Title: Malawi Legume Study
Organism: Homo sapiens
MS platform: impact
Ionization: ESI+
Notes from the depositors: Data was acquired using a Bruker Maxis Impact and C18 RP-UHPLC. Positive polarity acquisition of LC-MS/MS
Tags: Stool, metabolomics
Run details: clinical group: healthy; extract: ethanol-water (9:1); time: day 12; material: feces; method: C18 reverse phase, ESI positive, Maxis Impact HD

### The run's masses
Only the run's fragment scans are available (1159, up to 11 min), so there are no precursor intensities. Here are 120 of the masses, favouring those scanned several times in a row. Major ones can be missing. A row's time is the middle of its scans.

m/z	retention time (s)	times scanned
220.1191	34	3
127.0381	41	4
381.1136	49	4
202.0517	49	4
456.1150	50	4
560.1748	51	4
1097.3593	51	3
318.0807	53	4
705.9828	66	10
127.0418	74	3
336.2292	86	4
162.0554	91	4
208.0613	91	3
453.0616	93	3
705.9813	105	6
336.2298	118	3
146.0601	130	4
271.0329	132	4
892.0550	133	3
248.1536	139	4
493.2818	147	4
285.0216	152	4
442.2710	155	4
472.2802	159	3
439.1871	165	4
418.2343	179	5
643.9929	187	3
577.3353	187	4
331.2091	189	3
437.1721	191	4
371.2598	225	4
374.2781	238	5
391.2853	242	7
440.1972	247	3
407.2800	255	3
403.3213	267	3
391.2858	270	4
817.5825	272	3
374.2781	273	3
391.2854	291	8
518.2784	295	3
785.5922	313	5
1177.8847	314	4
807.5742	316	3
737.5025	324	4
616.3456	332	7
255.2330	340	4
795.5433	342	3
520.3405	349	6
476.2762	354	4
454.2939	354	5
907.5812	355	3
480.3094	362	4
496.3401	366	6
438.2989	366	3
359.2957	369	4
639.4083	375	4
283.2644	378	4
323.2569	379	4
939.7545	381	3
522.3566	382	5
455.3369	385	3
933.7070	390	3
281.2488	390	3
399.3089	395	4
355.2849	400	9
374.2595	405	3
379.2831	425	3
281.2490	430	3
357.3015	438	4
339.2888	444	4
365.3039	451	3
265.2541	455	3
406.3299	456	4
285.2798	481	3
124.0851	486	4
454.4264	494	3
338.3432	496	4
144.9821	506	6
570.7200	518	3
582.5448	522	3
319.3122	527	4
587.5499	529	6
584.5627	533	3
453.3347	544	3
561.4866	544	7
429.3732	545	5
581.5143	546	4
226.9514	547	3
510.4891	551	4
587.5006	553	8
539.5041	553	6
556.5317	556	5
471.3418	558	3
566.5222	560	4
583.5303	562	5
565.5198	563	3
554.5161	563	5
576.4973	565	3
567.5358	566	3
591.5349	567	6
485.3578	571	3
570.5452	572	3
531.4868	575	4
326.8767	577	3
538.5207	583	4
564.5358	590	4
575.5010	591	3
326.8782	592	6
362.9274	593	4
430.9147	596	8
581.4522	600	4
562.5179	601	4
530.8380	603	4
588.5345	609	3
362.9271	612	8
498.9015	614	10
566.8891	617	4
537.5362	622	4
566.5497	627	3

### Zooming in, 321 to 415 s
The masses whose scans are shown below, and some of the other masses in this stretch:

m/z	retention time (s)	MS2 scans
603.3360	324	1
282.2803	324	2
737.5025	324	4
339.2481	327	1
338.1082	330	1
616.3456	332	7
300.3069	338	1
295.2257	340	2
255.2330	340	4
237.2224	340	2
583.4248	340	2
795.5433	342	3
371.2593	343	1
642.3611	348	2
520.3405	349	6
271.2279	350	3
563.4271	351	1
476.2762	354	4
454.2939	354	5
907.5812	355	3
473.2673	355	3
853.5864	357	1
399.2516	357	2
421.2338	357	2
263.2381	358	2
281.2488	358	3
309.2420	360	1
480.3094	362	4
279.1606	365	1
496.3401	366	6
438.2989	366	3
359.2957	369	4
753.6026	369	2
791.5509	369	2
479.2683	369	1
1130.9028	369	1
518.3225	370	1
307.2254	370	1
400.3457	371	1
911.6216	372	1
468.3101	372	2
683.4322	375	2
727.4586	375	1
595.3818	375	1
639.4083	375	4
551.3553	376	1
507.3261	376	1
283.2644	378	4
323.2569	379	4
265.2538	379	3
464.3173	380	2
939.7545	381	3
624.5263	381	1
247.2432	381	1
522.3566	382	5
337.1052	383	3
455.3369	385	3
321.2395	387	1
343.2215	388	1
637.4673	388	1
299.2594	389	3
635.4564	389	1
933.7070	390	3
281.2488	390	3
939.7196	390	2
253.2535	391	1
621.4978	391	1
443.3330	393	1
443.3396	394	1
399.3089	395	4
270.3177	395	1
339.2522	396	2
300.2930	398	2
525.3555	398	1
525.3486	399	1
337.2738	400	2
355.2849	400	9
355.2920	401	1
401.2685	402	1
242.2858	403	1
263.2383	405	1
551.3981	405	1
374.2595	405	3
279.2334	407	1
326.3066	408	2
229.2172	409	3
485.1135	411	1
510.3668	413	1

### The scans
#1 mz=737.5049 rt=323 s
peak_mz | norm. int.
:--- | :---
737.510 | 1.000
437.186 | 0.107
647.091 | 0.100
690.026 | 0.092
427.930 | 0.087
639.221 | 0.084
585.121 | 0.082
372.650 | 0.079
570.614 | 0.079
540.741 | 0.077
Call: The ion is C36H74NaO13+. Another ion of the same compound would help confirm this.

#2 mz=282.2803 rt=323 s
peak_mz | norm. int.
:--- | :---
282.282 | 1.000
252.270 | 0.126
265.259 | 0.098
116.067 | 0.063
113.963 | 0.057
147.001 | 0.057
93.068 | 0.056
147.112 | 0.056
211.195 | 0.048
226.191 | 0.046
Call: Best ion formula, uncertain: C18H36NO+. A better scan would help confirm this.

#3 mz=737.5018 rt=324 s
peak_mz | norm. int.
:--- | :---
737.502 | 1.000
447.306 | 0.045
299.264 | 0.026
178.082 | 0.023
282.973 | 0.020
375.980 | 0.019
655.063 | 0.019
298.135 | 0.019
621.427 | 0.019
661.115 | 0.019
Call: Best ion formula, uncertain: C36H74NaO13+. Another ion of the same compound would help confirm this.

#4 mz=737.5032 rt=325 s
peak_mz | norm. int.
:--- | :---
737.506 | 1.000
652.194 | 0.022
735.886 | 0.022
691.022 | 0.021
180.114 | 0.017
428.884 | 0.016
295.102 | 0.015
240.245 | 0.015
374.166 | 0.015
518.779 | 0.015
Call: The ion is C36H74NaO13+. Another ion of the same compound would help confirm this.

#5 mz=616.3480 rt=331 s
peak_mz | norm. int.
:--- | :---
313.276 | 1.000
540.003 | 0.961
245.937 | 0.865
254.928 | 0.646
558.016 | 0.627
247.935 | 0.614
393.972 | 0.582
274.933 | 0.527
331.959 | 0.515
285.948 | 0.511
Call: Best ion formula, uncertain: C27H55NO12P+. A better scan would help confirm this. Some main peaks are unassigned, so the spectrum may be mixed.

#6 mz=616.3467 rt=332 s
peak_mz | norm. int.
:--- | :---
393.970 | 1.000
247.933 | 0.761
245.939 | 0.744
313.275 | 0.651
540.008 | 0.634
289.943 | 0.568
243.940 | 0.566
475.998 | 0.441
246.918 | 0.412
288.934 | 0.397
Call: Best ion formula, uncertain: C27H55NO12P+. A better scan would help confirm this. Some main peaks are unassigned, so the spectrum may be mixed.

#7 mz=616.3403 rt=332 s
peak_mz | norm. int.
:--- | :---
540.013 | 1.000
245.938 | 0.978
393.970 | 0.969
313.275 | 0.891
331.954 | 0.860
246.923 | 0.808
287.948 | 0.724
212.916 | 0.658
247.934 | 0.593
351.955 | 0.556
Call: Best ion formula, uncertain: C27H55NO12P+. A better scan would help confirm this. Some main peaks are unassigned, so the spectrum may be mixed.

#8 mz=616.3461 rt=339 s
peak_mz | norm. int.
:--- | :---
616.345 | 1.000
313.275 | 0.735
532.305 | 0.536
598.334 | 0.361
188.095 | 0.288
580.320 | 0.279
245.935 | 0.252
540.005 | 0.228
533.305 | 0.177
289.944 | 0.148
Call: Ion C27H55NO12P+, likely [M+H]+ of C27H54NO12P; structure open. Likely class: Glycerophospholipids.
Peaks:
- 616.345 C27H55NO12P+ precursor
- 598.334 C27H53NO11P+ (H2O lost)
- 580.320 C27H51NO10P+ (2 H2O lost)
- 532.305 C26H47NO8P+
- 313.275 C19H37O3+
Chance of each structure for C27H54NO12P [M+H]+:
- CCCCCCCCCCCCCCCC(=O)OCC(O)COP(=O)(O)OCCNCC1(O)OCC(O)C(O)C1O, p=33%
- CCCCCCCCCCCCCCCC(=O)OC(CO)COP(=O)(O)OCCNCC1(O)OCC(O)C(O)C1O, p=21%
- other, p=46%

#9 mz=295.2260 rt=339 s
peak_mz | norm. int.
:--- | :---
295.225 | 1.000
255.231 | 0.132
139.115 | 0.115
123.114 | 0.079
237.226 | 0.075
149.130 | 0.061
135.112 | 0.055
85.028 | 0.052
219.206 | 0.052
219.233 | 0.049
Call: Best ion formula, uncertain: C18H31O3+. A better scan would help confirm this.

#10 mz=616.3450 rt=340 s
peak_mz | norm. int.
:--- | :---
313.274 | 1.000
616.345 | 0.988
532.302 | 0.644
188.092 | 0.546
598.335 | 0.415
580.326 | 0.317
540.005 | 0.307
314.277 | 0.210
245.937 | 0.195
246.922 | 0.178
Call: Ion C27H55NO12P+, likely [M+H]+ of C27H54NO12P; structure open. Likely class: Glycerophospholipids.
Peaks:
- 616.345 C27H55NO12P+ precursor
- 598.335 C27H53NO11P+ (H2O lost)
- 580.326 C27H51NO10P+ (2 H2O lost)
- 532.302 C26H47NO8P+
- 313.274 C19H37O3+
- 188.092 C8H14NO4+
Chance of each structure for C27H54NO12P [M+H]+:
- CCCCCCCCCCCCCCCC(=O)OCC(O)COP(=O)(O)OCCNCC1(O)OCC(O)C(O)C1O, p=33%
- CCCCCCCCCCCCCCCC(=O)OC(CO)COP(=O)(O)OCCNCC1(O)OCC(O)C(O)C1O, p=21%
- other, p=46%

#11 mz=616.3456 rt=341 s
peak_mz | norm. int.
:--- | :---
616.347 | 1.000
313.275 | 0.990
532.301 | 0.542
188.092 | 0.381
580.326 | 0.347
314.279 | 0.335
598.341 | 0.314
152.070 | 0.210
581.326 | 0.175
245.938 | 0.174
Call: Ion C27H55NO12P+, likely [M+H]+ of C27H54NO12P; structure open. Likely class: Glycerophospholipids.
Peaks:
- 616.347 C27H55NO12P+ precursor
- 598.341 C27H53NO11P+ (H2O lost)
- 580.326 C27H51NO10P+ (2 H2O lost)
- 532.301 C26H47NO8P+
- 313.275 C19H37O3+
- 188.092 C8H14NO4+
- 152.070 C8H10NO2+
Chance of each structure for C27H54NO12P [M+H]+:
- CCCCCCCCCCCCCCCC(=O)OCC(O)COP(=O)(O)OCCNCC1(O)OCC(O)C(O)C1O, p=33%
- CCCCCCCCCCCCCCCC(=O)OC(CO)COP(=O)(O)OCCNCC1(O)OCC(O)C(O)C1O, p=21%
- other, p=46%

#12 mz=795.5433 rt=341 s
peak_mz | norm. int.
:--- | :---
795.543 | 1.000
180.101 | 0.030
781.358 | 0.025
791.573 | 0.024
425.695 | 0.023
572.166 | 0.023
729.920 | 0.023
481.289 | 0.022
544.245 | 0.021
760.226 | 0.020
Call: Best ion formula, uncertain: C39H80NaO14+. Another ion of the same compound would help confirm this.

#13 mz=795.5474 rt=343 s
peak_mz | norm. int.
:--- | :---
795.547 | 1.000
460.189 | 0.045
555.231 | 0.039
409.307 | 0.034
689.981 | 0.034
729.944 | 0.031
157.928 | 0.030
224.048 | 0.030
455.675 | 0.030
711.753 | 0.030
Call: Best ion formula, uncertain: C39H80NaO14+. Another ion of the same compound would help confirm this.

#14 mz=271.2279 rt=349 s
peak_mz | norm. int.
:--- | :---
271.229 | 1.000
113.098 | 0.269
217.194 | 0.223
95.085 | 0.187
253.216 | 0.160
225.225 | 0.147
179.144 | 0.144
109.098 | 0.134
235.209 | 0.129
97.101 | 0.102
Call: The ion is C16H31O3+.

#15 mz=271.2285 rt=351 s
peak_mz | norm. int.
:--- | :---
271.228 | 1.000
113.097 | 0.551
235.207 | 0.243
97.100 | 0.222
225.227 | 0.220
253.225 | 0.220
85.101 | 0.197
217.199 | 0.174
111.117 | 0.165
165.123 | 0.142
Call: The ion is C16H31O3+. A better scan would help confirm this.
Peaks:
- 271.228 C16H31O3+ precursor
- 235.207 C16H27O+ (2 H2O lost)
- 113.097 C7H13O+
- 111.117 C8H15+
- 97.100 C7H13+
- 85.101 C6H13+

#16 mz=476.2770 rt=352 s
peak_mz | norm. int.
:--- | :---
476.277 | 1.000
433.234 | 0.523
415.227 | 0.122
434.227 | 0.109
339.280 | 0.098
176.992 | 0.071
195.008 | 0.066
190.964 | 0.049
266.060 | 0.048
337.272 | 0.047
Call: A weak lead: LPE 16:0, C21H44NO7P, [M+Na]+.
Peaks:
- 476.277 C21H44NNaO7P+ precursor
- 434.227 C18H38NNaO7P+ (C3H6 lost)
- 433.234 C19H39NaO7P+ (C2H5N lost)
- 415.227 C19H37NaO6P+ (C2H7NO lost)
- 337.272 C19H38NaO3+
- 176.992 C3H7NaO5P+

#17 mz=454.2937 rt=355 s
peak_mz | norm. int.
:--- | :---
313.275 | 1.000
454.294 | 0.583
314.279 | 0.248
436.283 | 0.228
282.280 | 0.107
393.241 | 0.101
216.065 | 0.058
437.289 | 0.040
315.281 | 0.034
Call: Appears at about the same time as scan 16, and together they fit one molecule, C21H44NO7P, as [M+Na]+ there and [M+H]+ here. lysophosphatidylethanolamine; LPE 16:0; C21H44NO7P; [M+H]+. The spectrum gives chain length, not branching or attachment site.
Peaks:
- 454.294 C21H45NO7P+ precursor
- 436.283 C21H43NO6P+ (H2O lost)
- 393.241 C19H38O6P+ (C2H7NO lost)
- 313.275 C19H37O3+
- 282.280 C18H36NO+

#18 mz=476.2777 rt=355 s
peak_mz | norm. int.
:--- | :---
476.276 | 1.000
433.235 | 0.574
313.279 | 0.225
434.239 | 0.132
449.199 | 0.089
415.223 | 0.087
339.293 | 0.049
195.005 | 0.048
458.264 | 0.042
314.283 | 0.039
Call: Comes out with scan 17, and together they fit one molecule, C21H44NO7P, as [M+H]+ there and [M+Na]+ here. Likely the lipid LPE 16:0 (C21H44NO7P, [M+Na]+).
Peaks:
- 476.276 C21H44NNaO7P+ precursor
- 458.264 C21H42NNaO6P+ (H2O lost)
- 433.235 C19H39NaO7P+ (C2H5N lost)
- 415.223 C19H37NaO6P+ (C2H7NO lost)

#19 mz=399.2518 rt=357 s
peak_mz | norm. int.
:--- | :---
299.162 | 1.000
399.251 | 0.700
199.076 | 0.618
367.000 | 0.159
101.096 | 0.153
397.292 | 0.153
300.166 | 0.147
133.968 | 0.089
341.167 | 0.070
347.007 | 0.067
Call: [M+H]+ of C18H39O7P; probably Tri(butoxyethyl)phosphate, CCCCOCCOP(=O)(OCCOCCCC)OCCOCCCC or a near isomer. Likely class: Organic phosphoric acids and derivatives.
Peaks:
- 399.251 C18H40O7P+ precursor
- 299.162 C12H28O6P+
- 101.096 C6H13O+
Chance of each structure for C18H39O7P [M+H]+:
- Tri(butoxyethyl)phosphate, CCCCOCCOP(=O)(OCCOCCCC)OCCOCCCC, p=57%
- tris[1-(2-methylpropoxy)ethyl] phosphate, CC(C)COC(C)OP(=O)(OC(C)OCC(C)C)OC(C)OCC(C)C, p=13%
- other, p=30%

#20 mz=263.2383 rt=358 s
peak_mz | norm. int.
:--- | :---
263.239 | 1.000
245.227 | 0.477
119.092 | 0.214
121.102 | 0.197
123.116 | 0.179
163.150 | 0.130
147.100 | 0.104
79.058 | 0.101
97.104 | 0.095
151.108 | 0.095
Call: The ion is C18H31O+.

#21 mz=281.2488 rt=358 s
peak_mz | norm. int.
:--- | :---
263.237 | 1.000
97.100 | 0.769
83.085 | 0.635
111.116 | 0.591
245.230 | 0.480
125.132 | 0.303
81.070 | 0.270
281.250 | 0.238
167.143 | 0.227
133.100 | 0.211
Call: A weak lead: FA 18:2, C18H32O2, [M+H]+.
Peaks:
- 281.250 C18H33O2+ precursor
- 263.237 C18H31O+ (H2O lost)
- 167.143 C11H19O+
- 133.100 C10H13+
- 125.132 C9H17+
- 111.116 C8H15+
- 97.100 C7H13+
- 83.085 C6H11+
- 81.070 C6H9+

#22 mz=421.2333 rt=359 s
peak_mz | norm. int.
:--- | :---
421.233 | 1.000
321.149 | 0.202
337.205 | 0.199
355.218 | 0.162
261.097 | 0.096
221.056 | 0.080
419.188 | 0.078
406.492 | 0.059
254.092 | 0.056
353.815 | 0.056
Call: Comes out with scan 19, and together they fit one molecule, C18H39O7P, as [M+H]+ there and [M+Na]+ here. The ion is then C18H39NaO7P+.

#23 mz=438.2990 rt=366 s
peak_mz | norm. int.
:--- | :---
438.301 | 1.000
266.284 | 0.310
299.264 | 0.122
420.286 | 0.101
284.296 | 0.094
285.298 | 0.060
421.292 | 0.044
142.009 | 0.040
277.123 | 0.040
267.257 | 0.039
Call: Best ion formula, uncertain: C21H45NO6P+.
Peaks:
- 438.301 C21H45NO6P+ precursor
- 420.286 C21H43NO5P+ (H2O lost)
- 284.296 C18H38NO+
- 266.284 C18H36N+

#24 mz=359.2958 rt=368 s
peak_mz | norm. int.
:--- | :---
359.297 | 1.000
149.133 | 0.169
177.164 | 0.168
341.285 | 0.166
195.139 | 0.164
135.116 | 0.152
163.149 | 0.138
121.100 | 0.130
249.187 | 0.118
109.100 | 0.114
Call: Tentatively Lithocholic acid, CC(CCC(=O)O)C1CCC2C3CCC4CC(O)CCC4(C)C3CCC12C (C24H40O3, [M+H-H2O]+). Likely class: Steroids and steroid derivatives.
Peaks:
- 359.297 C24H39O2+ precursor
- 341.285 C24H37O+ (H2O lost)
- 249.187 C16H25O2+
- 195.139 C12H19O2+
- 177.164 C13H21+
- 163.149 C12H19+
- 149.133 C11H17+
- 135.116 C10H15+
- 121.100 C9H13+
- 109.100 C8H13+
Chance of each structure for C24H40O3 [M+H-H2O]+:
- Lithocholic acid, CC(CCC(=O)O)C1CCC2C3CCC4CC(O)CCC4(C)C3CCC12C, p=52%
- CC(CCC(=O)O)C1CCC2C3CCC4(O)CCCCC4(C)C3CCC12C, p=4%
- CC(CCC(=O)O)C1CCC2C3CCC4CCCC(O)C4(C)C3CCC12C, p=4%
- other, p=40%

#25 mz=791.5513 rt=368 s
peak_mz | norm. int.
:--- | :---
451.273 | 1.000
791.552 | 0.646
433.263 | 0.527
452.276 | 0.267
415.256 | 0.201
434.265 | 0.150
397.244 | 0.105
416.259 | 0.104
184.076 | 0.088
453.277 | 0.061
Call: Best ion formula, uncertain: C44H81NaO8P+. Another ion of the same compound would help confirm this.

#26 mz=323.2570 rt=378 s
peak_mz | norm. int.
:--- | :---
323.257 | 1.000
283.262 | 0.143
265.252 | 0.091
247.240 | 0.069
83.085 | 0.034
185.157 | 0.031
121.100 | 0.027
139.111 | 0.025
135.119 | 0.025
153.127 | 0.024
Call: Best ion formula, uncertain: C18H36NaO3+.
Peaks:
- 323.257 C18H36NaO3+ precursor
- 283.262 C18H35O2+ (HNaO lost)
- 83.085 C6H11+

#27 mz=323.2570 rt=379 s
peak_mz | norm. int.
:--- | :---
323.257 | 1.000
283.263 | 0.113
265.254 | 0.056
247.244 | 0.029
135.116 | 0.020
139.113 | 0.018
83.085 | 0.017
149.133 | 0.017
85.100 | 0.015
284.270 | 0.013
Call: Best ion formula, uncertain: C18H36NaO3+.
Peaks:
- 323.257 C18H36NaO3+ precursor
- 283.263 C18H35O2+ (HNaO lost)
- 265.254 C18H33O+
- 247.244 C18H31+
- 149.133 C11H17+
- 139.113 C9H15O+
- 85.100 C6H13+
- 83.085 C6H11+

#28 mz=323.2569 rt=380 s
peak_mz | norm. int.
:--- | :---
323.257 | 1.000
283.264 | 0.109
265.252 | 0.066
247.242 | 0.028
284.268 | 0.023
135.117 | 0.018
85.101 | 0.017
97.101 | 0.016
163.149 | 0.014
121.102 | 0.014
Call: Best ion formula, uncertain: C18H36NaO3+.
Peaks:
- 323.257 C18H36NaO3+ precursor
- 283.264 C18H35O2+ (HNaO lost)
- 163.149 C12H19+
- 135.117 C10H15+
- 121.102 C9H13+
- 97.101 C7H13+
- 85.101 C6H13+

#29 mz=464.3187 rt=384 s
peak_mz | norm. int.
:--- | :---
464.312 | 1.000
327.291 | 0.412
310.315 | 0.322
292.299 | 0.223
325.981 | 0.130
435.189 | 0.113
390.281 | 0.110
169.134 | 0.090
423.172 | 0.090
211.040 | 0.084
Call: Best ion formula, uncertain: C23H47NO6P+. A better scan would help confirm this.

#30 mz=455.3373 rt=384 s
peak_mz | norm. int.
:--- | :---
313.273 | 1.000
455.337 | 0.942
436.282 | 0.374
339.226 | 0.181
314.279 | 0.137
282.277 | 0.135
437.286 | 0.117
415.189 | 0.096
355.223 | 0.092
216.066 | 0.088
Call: Best ion formula, uncertain: C24H48NaO6+. A better scan would help confirm this.
Peaks:
- 455.337 C24H48NaO6+ precursor
- 313.273 C19H37O3+

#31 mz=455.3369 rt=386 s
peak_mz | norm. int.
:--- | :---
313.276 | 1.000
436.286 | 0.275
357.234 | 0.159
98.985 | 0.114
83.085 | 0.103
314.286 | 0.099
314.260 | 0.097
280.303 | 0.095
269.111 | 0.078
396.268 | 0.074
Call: Best ion formula, uncertain: C24H48NaO6+. A better scan would help confirm this.
Peaks:
- 313.276 C19H37O3+
- 83.085 C6H11+

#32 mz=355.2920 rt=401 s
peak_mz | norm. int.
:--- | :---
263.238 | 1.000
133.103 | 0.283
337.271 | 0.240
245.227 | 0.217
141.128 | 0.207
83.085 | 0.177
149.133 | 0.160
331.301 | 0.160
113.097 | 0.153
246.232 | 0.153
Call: Low-mass fragments fit 149.133 C11H17+, 83.085 C6H11+.

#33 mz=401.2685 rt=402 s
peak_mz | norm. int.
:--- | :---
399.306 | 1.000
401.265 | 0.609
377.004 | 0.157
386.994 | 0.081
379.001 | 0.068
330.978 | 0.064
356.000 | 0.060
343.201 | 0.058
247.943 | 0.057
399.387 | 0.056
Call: The ion is C23H38NaO4+. Another ion of the same compound would help confirm this. Some main peaks are unassigned, so the spectrum may be mixed.

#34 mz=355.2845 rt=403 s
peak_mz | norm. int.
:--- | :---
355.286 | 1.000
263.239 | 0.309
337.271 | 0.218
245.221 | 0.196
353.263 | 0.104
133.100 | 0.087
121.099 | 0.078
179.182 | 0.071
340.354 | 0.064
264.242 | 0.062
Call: Likely the lipid MG 18:2 (C21H38O4, [M+H]+).

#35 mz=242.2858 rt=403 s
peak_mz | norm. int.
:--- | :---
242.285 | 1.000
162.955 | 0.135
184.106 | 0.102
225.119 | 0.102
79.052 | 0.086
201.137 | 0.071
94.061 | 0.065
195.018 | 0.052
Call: Best ion formula, uncertain: C16H36N+. A better scan would help confirm this.

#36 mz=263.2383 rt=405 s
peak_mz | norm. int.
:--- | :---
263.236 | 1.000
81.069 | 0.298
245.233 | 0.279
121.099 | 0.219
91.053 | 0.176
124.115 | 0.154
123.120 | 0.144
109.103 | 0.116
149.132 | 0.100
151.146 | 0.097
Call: The ion is C18H31O+. May be an in-source fragment.

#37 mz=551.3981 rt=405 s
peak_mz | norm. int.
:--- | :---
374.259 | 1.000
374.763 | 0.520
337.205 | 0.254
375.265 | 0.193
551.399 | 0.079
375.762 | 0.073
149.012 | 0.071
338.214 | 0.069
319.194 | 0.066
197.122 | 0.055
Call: Best ion formula, uncertain: C31H56N2O4P+. Another ion of the same compound would help confirm this.
Peaks:
- 551.399 C31H56N2O4P+ precursor
- 149.012 C3H6N2O3P+

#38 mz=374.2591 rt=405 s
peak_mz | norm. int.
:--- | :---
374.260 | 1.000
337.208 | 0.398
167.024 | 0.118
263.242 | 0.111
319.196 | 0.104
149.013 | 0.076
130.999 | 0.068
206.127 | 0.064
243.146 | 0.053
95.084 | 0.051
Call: Unassigned.

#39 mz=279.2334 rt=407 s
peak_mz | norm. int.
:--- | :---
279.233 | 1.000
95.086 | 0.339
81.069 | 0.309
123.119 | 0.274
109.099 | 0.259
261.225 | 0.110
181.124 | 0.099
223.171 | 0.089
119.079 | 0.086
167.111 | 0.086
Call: The ion is C18H31O2+.

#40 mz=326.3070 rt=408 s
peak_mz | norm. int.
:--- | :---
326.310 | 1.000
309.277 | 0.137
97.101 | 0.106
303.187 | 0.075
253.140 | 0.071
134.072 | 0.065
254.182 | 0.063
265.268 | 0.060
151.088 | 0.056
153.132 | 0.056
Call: The ion is C20H40NO2+.

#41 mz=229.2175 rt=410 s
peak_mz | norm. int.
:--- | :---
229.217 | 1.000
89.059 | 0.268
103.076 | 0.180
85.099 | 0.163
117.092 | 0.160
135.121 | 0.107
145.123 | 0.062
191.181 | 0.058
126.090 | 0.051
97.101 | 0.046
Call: Likely the lipid FA 14:0 (C14H28O2, [M+H]+).
Peaks:
- 229.217 C14H29O2+ precursor
- 145.123 C8H17O2+ (C6H12 lost)
- 117.092 C6H13O2+
- 103.076 C5H11O2+
- 97.101 C7H13+
- 85.099 C6H13+

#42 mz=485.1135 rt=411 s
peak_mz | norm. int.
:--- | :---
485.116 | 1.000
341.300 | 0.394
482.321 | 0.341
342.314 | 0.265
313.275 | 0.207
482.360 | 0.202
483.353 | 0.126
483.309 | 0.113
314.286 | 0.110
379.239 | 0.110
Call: Best ion formula, uncertain: C23H21F3N2NaO3S+. Another ion of the same compound would help confirm this. Some main peaks are unassigned, so the spectrum may be mixed.

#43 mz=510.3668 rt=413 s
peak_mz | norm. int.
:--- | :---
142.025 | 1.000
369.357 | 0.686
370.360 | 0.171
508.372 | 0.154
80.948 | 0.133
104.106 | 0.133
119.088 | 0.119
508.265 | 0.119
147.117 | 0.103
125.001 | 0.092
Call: The ion is C29H53NO4P+. A better scan would help confirm this.

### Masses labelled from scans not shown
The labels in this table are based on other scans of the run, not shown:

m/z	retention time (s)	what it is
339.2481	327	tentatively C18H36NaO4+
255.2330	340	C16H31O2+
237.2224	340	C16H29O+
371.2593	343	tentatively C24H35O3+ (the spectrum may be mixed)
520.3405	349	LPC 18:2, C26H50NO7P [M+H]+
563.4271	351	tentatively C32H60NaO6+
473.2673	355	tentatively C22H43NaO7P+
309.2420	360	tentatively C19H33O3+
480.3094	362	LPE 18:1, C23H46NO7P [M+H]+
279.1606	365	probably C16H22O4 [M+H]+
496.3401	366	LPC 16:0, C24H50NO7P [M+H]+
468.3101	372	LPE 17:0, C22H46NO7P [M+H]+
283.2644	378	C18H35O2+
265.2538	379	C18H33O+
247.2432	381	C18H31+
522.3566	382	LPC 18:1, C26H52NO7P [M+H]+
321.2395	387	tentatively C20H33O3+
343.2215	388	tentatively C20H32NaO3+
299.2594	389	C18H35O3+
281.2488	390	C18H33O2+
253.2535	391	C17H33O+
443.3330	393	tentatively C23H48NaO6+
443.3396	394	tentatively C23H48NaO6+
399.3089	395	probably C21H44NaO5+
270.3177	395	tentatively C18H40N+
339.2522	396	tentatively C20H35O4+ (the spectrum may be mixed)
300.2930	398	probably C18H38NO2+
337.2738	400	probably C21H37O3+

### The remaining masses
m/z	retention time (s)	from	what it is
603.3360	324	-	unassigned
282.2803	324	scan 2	tentatively C18H36NO+
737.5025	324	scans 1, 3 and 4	probably C36H74NaO13+
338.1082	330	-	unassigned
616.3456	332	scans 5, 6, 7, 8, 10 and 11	probably C27H54NO12P [M+H]+
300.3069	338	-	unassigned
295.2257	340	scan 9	tentatively C18H31O3+
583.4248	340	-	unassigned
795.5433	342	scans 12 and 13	tentatively C39H80NaO14+
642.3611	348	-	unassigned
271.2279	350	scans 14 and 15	probably C16H31O3+
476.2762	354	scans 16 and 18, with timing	probably [M+Na]+ of the molecule that gives 454.2939 (LPE 16:0)
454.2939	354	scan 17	LPE 16:0, C21H44NO7P [M+H]+
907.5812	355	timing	probably [2M+H]+ of the molecule that gives 454.2939 (LPE 16:0)
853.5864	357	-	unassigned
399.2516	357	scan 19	likely Tri(butoxyethyl)phosphate or an isomer, C18H39O7P [M+H]+, usually a lab contaminant
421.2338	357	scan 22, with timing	probably [M+Na]+ of the molecule that gives 399.2516 (likely Tri(butoxyethyl)phosphate or an isomer), usually a lab contaminant
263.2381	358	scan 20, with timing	probably [M+H-H2O]+ of the molecule that gives 281.2488 (tentatively FA 18:2)
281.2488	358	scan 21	tentatively FA 18:2, C18H32O2 [M+H]+
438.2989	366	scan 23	tentatively C21H45NO6P+
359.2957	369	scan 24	tentatively Lithocholic acid, C24H40O3 [M+H-H2O]+
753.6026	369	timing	probably [2M+H]+ of the molecule that gives 359.2957 (tentatively Lithocholic acid)
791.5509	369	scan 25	tentatively C44H81NaO8P+
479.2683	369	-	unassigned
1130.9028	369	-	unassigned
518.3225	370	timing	probably [M+Na]+ of the molecule that gives 496.3401 (LPC 16:0)
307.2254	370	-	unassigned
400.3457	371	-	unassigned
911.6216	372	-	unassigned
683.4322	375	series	likely an ethoxylated polymer, in a series 44.026 Da apart in neutral mass
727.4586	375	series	likely an ethoxylated polymer, in a series 44.026 Da apart in neutral mass
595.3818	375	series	likely an ethoxylated polymer, in a series 44.026 Da apart in neutral mass
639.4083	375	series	likely an ethoxylated polymer, in a series 44.026 Da apart in neutral mass
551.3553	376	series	likely an ethoxylated polymer, in a series 44.026 Da apart in neutral mass
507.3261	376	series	likely an ethoxylated polymer, in a series 44.026 Da apart in neutral mass
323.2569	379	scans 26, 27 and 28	tentatively C18H36NaO3+
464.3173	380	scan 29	tentatively C23H47NO6P+
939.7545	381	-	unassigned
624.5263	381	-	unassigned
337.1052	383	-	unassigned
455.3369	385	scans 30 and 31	tentatively C24H48NaO6+
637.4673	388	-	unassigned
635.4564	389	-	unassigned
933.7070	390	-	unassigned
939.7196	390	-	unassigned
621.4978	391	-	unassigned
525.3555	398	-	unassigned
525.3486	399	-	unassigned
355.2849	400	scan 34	likely MG 18:2, C21H38O4 [M+H]+
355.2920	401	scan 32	unassigned
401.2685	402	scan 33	probably C23H38NaO4+ (the spectrum may be mixed)
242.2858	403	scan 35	tentatively C16H36N+
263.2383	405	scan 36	probably C18H31O+
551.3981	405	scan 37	tentatively C31H56N2O4P+
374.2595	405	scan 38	unassigned
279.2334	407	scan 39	probably C18H31O2+
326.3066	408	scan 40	probably C20H40NO2+
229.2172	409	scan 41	likely FA 14:0, C14H28O2 [M+H]+
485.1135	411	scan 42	tentatively C23H21F3N2NaO3S+ (the spectrum may be mixed)
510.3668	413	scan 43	probably C29H53NO4P+

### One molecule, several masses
- At 354 s, 3 masses probably come from one molecule, LPE 16:0 (C21H44NO7P): 454.2939 [M+H]+, 476.2762 [M+Na]+ and 907.5812 [2M+H]+.
- At 357 s, 2 masses probably come from one molecule, likely Tri(butoxyethyl)phosphate or an isomer (C18H39O7P), usually a lab contaminant: 399.2516 [M+H]+ and 421.2338 [M+Na]+.
- At 358 s, 2 masses probably come from one molecule, tentatively FA 18:2 (C18H32O2): 281.2488 [M+H]+ and 263.2381 [M+H-H2O]+.
- At 366 s, 2 masses probably come from one molecule, LPC 16:0 (C24H50NO7P): 496.3401 [M+H]+ and 518.3225 [M+Na]+.
- At 369 s, 2 masses probably come from one molecule, tentatively Lithocholic acid (C24H40O3): 359.2957 [M+H-H2O]+ and 753.6026 [2M+H]+.